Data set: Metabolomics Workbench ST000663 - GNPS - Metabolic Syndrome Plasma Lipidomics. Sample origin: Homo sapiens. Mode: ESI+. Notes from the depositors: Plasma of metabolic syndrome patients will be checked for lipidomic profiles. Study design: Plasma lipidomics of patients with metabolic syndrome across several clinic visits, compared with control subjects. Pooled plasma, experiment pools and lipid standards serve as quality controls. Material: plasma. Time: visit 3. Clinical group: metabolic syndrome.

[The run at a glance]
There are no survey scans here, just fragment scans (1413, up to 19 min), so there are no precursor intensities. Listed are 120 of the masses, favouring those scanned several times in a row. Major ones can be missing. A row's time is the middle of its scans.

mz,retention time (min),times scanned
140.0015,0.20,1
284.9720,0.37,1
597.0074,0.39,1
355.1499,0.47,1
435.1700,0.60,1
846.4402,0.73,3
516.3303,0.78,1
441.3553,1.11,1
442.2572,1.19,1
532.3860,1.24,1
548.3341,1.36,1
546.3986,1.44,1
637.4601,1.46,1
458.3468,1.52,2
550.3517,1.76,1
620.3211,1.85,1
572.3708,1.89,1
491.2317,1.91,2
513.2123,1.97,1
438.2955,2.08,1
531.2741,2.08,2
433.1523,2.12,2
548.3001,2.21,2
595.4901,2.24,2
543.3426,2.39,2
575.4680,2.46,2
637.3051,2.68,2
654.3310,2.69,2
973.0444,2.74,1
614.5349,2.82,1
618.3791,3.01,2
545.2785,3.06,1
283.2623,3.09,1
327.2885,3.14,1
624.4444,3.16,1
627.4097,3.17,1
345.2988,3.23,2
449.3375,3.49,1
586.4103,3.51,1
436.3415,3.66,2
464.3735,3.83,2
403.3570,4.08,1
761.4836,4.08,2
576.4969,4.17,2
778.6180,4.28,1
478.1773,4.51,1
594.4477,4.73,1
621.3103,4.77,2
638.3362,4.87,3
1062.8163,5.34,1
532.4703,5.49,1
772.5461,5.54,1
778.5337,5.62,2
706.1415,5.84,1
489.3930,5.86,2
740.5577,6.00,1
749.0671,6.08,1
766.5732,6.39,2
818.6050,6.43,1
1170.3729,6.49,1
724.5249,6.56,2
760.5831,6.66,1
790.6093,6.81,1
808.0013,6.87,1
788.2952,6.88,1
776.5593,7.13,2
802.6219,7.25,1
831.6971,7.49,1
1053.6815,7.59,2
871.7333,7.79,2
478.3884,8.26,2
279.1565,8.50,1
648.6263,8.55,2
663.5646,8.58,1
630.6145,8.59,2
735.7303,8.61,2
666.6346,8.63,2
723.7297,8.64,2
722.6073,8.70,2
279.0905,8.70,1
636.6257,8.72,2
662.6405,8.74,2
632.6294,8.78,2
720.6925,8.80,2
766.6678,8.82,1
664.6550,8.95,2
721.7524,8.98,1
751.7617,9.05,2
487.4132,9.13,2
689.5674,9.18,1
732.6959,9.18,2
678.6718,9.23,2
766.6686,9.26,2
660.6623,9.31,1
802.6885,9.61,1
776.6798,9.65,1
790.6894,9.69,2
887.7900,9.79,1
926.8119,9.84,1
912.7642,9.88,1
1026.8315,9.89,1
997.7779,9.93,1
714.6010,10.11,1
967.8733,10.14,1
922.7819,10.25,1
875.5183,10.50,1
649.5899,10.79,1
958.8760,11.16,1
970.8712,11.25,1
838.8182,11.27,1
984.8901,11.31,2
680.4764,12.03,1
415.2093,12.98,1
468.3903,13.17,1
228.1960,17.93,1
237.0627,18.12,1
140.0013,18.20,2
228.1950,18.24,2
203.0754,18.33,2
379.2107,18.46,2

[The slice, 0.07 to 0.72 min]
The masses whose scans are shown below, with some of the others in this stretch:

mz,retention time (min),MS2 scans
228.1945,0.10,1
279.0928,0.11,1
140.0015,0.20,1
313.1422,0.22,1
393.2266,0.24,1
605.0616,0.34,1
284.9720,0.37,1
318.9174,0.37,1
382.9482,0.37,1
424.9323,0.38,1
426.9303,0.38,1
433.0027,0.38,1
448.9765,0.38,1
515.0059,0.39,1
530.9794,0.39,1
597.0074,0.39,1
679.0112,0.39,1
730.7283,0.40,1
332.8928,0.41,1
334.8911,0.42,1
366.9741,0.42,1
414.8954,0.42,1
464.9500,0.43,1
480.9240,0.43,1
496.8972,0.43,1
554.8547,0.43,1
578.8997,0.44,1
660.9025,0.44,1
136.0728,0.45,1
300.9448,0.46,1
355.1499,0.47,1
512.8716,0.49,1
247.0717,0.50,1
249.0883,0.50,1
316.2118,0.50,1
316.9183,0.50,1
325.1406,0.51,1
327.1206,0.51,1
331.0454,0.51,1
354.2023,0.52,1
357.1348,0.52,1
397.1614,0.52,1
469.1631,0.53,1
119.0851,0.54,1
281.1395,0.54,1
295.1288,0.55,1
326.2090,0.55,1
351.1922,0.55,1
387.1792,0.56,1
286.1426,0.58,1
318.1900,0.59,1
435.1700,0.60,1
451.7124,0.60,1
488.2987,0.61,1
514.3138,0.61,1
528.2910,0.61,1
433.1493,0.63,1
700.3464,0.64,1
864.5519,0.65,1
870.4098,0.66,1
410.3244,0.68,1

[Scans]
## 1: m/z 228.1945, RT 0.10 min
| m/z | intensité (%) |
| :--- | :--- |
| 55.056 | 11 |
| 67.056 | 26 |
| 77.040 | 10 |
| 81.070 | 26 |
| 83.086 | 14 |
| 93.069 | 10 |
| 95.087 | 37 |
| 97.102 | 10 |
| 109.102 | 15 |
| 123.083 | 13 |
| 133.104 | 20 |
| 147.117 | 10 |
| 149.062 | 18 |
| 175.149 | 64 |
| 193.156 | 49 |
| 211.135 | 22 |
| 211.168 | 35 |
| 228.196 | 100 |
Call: Ion formula C13H26NO2+; adduct and structure open. Class: Fatty Acyls.
Fragment ions:
81.070 C6H9+
83.086 C6H11+
93.069 C7H9+
95.087 C7H11+
97.102 C7H13+
109.102 C8H13+
147.117 C11H15+
175.149 C13H19+
211.168 C13H23O2+
228.196 precursor

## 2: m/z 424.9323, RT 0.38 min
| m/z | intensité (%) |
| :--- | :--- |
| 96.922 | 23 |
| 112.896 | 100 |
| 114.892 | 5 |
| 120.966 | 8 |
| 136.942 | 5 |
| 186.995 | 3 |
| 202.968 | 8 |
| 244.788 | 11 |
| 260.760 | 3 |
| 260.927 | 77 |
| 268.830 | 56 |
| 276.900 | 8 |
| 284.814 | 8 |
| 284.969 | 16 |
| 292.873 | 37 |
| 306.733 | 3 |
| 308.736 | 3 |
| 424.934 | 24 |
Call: Reads as inorganic or metal-containing ion.

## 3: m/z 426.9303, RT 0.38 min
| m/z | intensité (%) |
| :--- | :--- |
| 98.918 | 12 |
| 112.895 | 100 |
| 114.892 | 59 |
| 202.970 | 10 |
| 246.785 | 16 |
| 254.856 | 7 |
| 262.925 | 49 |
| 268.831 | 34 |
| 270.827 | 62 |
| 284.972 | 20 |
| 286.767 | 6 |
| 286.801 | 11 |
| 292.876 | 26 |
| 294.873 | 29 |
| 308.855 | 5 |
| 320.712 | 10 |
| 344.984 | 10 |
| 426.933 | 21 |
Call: Reads as inorganic or metal-containing ion.

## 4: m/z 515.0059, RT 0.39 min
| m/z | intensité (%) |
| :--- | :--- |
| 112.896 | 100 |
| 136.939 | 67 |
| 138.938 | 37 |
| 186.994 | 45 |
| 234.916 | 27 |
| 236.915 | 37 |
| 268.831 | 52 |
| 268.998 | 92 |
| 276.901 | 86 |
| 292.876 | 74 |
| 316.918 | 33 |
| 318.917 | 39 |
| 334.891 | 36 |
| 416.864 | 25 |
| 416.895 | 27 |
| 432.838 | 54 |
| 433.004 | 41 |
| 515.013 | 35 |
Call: Reads as inorganic or metal-containing ion.

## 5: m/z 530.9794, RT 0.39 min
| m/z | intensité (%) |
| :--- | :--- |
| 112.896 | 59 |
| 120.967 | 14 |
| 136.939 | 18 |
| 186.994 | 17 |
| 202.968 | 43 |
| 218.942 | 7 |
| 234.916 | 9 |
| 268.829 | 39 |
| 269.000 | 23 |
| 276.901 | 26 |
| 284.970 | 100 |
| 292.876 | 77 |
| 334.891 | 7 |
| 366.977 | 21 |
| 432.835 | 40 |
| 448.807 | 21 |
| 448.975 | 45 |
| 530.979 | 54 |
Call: Reads as inorganic or metal-containing ion.

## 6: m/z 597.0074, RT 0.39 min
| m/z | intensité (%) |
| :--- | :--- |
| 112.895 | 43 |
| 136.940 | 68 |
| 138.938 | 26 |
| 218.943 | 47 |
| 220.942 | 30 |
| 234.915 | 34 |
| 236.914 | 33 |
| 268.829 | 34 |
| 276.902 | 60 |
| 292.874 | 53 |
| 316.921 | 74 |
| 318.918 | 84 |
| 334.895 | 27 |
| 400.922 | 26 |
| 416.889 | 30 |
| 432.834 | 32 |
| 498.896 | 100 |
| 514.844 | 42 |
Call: Reads as inorganic or metal-containing ion.

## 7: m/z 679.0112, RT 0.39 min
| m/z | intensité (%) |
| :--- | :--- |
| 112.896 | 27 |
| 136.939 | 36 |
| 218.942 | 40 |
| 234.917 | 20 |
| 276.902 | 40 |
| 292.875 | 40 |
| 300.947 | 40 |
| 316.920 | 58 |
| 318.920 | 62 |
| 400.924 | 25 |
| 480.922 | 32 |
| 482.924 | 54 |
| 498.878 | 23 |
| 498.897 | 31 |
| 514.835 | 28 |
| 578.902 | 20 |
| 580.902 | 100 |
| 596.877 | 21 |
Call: Reads as inorganic or metal-containing ion.

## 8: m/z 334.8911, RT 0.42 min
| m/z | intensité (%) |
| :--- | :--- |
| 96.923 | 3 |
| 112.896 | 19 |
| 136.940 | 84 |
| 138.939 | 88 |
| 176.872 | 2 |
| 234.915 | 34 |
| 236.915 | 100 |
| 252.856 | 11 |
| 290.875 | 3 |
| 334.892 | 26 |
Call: Reads as inorganic or metal-containing ion.

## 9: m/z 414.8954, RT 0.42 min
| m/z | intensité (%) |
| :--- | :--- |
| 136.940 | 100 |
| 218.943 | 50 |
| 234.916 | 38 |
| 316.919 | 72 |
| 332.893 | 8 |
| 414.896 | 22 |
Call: Reads as inorganic or metal-containing ion.

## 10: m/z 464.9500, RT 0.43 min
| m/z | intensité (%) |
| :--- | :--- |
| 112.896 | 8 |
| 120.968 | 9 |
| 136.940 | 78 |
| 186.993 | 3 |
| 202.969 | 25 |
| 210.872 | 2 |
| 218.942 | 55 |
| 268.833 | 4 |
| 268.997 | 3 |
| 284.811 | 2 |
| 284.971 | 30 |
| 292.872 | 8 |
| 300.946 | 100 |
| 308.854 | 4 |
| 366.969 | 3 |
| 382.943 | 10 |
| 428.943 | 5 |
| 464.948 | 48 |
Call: Reads as inorganic or metal-containing ion.

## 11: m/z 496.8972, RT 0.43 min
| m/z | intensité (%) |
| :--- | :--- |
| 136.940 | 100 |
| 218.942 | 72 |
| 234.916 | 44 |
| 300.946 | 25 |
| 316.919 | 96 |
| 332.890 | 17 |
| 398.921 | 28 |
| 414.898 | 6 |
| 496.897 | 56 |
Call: Reads as inorganic or metal-containing ion.

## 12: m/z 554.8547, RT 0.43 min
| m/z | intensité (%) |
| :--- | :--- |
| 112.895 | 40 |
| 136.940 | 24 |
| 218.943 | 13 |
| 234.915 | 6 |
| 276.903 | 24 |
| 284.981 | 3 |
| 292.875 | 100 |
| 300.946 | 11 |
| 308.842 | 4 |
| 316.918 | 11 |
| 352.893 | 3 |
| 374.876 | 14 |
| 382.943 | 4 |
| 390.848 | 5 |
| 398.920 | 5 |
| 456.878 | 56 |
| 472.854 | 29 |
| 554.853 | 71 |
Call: Reads as inorganic or metal-containing ion.

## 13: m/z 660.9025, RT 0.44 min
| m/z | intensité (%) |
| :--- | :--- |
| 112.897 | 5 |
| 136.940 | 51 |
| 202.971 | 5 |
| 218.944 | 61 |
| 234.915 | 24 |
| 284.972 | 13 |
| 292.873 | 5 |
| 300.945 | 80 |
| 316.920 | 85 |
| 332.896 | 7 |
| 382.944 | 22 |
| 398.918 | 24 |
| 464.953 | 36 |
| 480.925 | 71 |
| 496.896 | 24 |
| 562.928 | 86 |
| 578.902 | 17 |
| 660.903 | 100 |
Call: Reads as inorganic or metal-containing ion.

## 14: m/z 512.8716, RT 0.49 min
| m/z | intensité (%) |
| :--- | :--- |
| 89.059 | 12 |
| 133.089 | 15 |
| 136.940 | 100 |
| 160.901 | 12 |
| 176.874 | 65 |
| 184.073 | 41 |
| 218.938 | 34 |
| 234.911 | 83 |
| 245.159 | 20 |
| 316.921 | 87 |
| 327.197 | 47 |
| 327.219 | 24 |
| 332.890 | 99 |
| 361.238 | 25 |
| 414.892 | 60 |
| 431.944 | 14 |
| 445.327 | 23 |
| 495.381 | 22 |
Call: Reads as inorganic or metal-containing ion.

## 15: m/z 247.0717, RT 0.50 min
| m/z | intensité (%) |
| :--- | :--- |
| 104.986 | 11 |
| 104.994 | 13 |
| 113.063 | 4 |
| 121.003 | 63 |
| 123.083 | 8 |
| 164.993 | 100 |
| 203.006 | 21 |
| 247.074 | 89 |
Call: Ranked ion formulas (unconfirmed): C12H11N2O4+ 0.18. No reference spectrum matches.

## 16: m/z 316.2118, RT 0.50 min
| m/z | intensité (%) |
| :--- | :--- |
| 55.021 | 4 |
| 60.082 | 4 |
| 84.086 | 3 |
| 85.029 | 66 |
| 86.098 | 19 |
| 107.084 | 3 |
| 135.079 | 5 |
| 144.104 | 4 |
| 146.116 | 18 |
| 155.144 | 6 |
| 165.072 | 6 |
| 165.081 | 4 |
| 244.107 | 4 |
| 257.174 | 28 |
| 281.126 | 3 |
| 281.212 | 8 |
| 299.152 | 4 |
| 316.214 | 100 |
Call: CAR 9:1;O, C16H29NO5, [M+H]+; acylcarnitine by its class-specific fragments. The places of the oxygens and of any double bond are not determined.
Fragment ions:
85.029 C4H5O2+
155.144 C10H19O+
257.174 C14H25O4+
316.214 precursor

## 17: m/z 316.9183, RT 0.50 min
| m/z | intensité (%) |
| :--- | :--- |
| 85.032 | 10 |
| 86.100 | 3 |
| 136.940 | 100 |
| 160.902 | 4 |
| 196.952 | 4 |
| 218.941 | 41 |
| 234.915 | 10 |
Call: Likely salt cluster ion: C4H9O8PNaK2+.

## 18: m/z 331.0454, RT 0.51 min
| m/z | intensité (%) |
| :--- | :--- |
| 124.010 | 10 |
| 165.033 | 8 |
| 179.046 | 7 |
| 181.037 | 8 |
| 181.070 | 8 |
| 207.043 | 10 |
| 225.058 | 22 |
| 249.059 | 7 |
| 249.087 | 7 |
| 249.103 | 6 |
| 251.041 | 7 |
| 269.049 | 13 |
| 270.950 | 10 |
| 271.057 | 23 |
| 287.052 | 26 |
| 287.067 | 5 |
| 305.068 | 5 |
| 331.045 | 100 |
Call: Likely calcium adduct ion: CaC10H15N2O8+. A better scan would help confirm this.

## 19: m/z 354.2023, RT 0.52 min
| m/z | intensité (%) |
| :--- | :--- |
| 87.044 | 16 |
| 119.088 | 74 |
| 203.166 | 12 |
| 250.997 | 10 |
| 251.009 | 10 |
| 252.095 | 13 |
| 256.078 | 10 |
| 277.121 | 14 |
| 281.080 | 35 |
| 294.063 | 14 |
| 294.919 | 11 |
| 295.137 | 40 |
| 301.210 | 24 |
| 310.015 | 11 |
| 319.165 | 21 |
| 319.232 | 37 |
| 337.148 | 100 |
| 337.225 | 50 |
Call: Neutral losses: H2O + NH3 to 319.165. Small ions: 87.044 C4H7O2+. Formula: undetermined. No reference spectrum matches.

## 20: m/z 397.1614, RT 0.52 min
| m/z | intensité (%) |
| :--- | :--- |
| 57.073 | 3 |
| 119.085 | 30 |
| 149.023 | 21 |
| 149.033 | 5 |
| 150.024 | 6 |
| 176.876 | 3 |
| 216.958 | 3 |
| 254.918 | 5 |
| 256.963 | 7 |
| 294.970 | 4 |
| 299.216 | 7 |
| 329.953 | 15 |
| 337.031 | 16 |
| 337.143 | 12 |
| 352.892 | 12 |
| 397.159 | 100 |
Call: Neutral losses: C2H4O2 to 337.143. Small ions: 119.085 C9H11+. Formula: undetermined. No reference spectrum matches.

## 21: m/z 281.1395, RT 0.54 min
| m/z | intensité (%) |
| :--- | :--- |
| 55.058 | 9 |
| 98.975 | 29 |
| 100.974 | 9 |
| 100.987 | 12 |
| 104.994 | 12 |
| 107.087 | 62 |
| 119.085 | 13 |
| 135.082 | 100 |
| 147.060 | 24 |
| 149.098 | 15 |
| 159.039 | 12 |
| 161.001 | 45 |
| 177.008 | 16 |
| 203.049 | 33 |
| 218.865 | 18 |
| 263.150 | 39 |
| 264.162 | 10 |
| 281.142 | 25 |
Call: Tentative composition C15H21O5+. A better scan would help confirm this.

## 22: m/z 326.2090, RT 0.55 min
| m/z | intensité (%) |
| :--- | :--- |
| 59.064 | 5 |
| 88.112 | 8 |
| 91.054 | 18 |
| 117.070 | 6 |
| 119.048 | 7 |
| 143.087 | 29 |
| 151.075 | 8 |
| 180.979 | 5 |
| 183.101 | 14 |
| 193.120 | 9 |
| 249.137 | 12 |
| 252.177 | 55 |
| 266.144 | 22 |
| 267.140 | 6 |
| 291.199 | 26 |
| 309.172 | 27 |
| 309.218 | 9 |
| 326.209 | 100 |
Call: Small ions: 117.070 C9H9+, 88.112 C5H14N+. Formula: undetermined. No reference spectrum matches.

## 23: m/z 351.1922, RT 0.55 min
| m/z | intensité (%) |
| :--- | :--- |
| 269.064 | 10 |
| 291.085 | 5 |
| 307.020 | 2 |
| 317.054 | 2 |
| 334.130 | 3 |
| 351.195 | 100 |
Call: Tentative composition C18H32KO4+. Another ion of the same compound would help confirm this.

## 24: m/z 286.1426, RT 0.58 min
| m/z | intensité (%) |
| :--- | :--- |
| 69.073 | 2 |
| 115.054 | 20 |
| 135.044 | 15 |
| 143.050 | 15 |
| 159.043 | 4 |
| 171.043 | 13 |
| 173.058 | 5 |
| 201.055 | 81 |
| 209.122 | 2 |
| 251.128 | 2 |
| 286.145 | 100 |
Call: C17H19NO3, seen as [M+H]+. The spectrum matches Piperine, O=C(C=CC=Cc1ccc2c(c1)OCO2)N1CCCCC1 (MSI level 2). No standard was run, so an isomer is possible. Belongs to Alkaloids and derivatives.
Fragment ions:
115.054 C9H7+
135.044 C8H7O2+
143.050 C10H7O+
159.043 C10H7O2+
171.043 C11H7O2+
201.055 C12H9O3+ (piece *C(=O)C=CC=Cc1ccc2c(c1)OCO2)
286.145 precursor

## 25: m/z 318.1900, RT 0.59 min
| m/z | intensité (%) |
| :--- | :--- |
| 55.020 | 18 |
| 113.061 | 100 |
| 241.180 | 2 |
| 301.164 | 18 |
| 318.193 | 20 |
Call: Level 4: C15H28NO6+.
Fragment ions:
113.061 C6H9O2+
301.164 C15H25O6+
318.193 precursor

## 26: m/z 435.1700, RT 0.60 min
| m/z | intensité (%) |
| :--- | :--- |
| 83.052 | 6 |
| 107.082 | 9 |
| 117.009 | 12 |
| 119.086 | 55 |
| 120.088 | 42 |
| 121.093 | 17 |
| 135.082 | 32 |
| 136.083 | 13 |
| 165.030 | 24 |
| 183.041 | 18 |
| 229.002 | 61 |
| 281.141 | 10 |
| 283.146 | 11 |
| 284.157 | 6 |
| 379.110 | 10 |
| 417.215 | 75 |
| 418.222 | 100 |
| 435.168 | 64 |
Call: Neutral losses: C4H8 to 379.110. Small ions: 135.082 C9H11O+, 119.086 C9H11+. Formula: undetermined. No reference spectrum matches.

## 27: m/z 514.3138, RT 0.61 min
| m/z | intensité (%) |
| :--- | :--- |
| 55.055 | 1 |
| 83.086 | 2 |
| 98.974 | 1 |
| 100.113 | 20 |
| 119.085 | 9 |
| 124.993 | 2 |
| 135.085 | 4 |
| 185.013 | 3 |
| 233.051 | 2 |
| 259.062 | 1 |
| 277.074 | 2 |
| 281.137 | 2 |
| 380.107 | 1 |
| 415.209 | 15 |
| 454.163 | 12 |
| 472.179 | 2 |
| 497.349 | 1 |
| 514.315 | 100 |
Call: Small ions: 119.085 C9H11+, 100.113 C6H14N+, 83.086 C6H11+, 55.055 C4H7+. Formula: undetermined. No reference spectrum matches.

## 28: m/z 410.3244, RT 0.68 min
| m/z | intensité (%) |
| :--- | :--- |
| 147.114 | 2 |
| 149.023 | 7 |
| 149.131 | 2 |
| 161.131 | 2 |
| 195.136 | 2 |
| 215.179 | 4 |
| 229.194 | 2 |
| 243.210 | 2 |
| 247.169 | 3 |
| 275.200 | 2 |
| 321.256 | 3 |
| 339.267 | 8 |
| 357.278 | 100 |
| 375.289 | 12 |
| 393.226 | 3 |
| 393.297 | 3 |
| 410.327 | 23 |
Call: [M+NH4]+ of C24H40O4: ChenoDeoxyCholic acid, CC(CCC(=O)O)C1CCC2C3C(O)CC4CC(O)CCC4(C)C3CCC12C, or an isomer much like it. Class: Steroids and steroid derivatives.
Fragment ions:
149.023 C8H5O3+
339.267 C24H35O+
357.278 C24H37O2+
375.289 C24H39O3+
410.327 precursor

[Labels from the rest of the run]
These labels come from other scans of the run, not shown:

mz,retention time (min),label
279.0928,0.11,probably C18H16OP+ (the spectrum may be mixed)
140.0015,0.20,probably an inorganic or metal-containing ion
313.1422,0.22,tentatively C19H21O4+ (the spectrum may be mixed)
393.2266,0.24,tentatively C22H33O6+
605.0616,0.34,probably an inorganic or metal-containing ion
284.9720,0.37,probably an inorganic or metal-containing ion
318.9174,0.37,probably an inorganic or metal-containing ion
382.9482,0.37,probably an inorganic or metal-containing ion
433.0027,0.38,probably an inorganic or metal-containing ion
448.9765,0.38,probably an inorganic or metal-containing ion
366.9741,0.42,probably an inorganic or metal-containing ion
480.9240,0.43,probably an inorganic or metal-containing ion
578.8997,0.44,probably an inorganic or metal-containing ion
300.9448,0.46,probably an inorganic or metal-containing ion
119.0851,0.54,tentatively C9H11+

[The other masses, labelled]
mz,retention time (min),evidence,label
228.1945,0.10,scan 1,C13H26NO2+
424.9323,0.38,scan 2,probably an inorganic or metal-containing ion
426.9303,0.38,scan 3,probably an inorganic or metal-containing ion
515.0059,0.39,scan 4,probably an inorganic or metal-containing ion
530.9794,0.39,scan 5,probably an inorganic or metal-containing ion
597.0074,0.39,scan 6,probably an inorganic or metal-containing ion
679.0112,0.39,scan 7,probably an inorganic or metal-containing ion
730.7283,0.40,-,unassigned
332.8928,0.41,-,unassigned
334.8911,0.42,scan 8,probably an inorganic or metal-containing ion
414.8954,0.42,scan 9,probably an inorganic or metal-containing ion
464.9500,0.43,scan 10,probably an inorganic or metal-containing ion
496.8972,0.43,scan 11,probably an inorganic or metal-containing ion
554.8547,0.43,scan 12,probably an inorganic or metal-containing ion
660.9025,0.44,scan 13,probably an inorganic or metal-containing ion
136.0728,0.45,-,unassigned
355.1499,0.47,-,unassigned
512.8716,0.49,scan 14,probably an inorganic or metal-containing ion
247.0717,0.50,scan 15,unassigned
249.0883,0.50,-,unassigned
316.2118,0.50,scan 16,"CAR 9:1;O, C16H29NO5 [M+H]+"
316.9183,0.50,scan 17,probably a salt cluster ion
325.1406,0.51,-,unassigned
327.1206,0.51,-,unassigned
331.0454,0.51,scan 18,probably a calcium adduct ion
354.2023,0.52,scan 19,unassigned
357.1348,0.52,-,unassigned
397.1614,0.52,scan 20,unassigned
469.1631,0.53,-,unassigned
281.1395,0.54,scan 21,tentatively C15H21O5+
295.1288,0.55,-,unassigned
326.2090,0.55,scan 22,unassigned
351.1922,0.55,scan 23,tentatively C18H32KO4+
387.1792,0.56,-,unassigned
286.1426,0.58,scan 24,"putatively Piperine, C17H19NO3 [M+H]+"
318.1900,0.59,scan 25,C15H28NO6+
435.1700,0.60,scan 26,unassigned
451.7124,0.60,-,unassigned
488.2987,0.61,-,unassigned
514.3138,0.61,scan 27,unassigned
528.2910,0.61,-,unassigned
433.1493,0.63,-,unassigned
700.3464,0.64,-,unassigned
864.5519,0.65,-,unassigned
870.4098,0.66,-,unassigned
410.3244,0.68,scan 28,"ChenoDeoxyCholic acid or an isomer, C24H40O4 [M+NH4]+"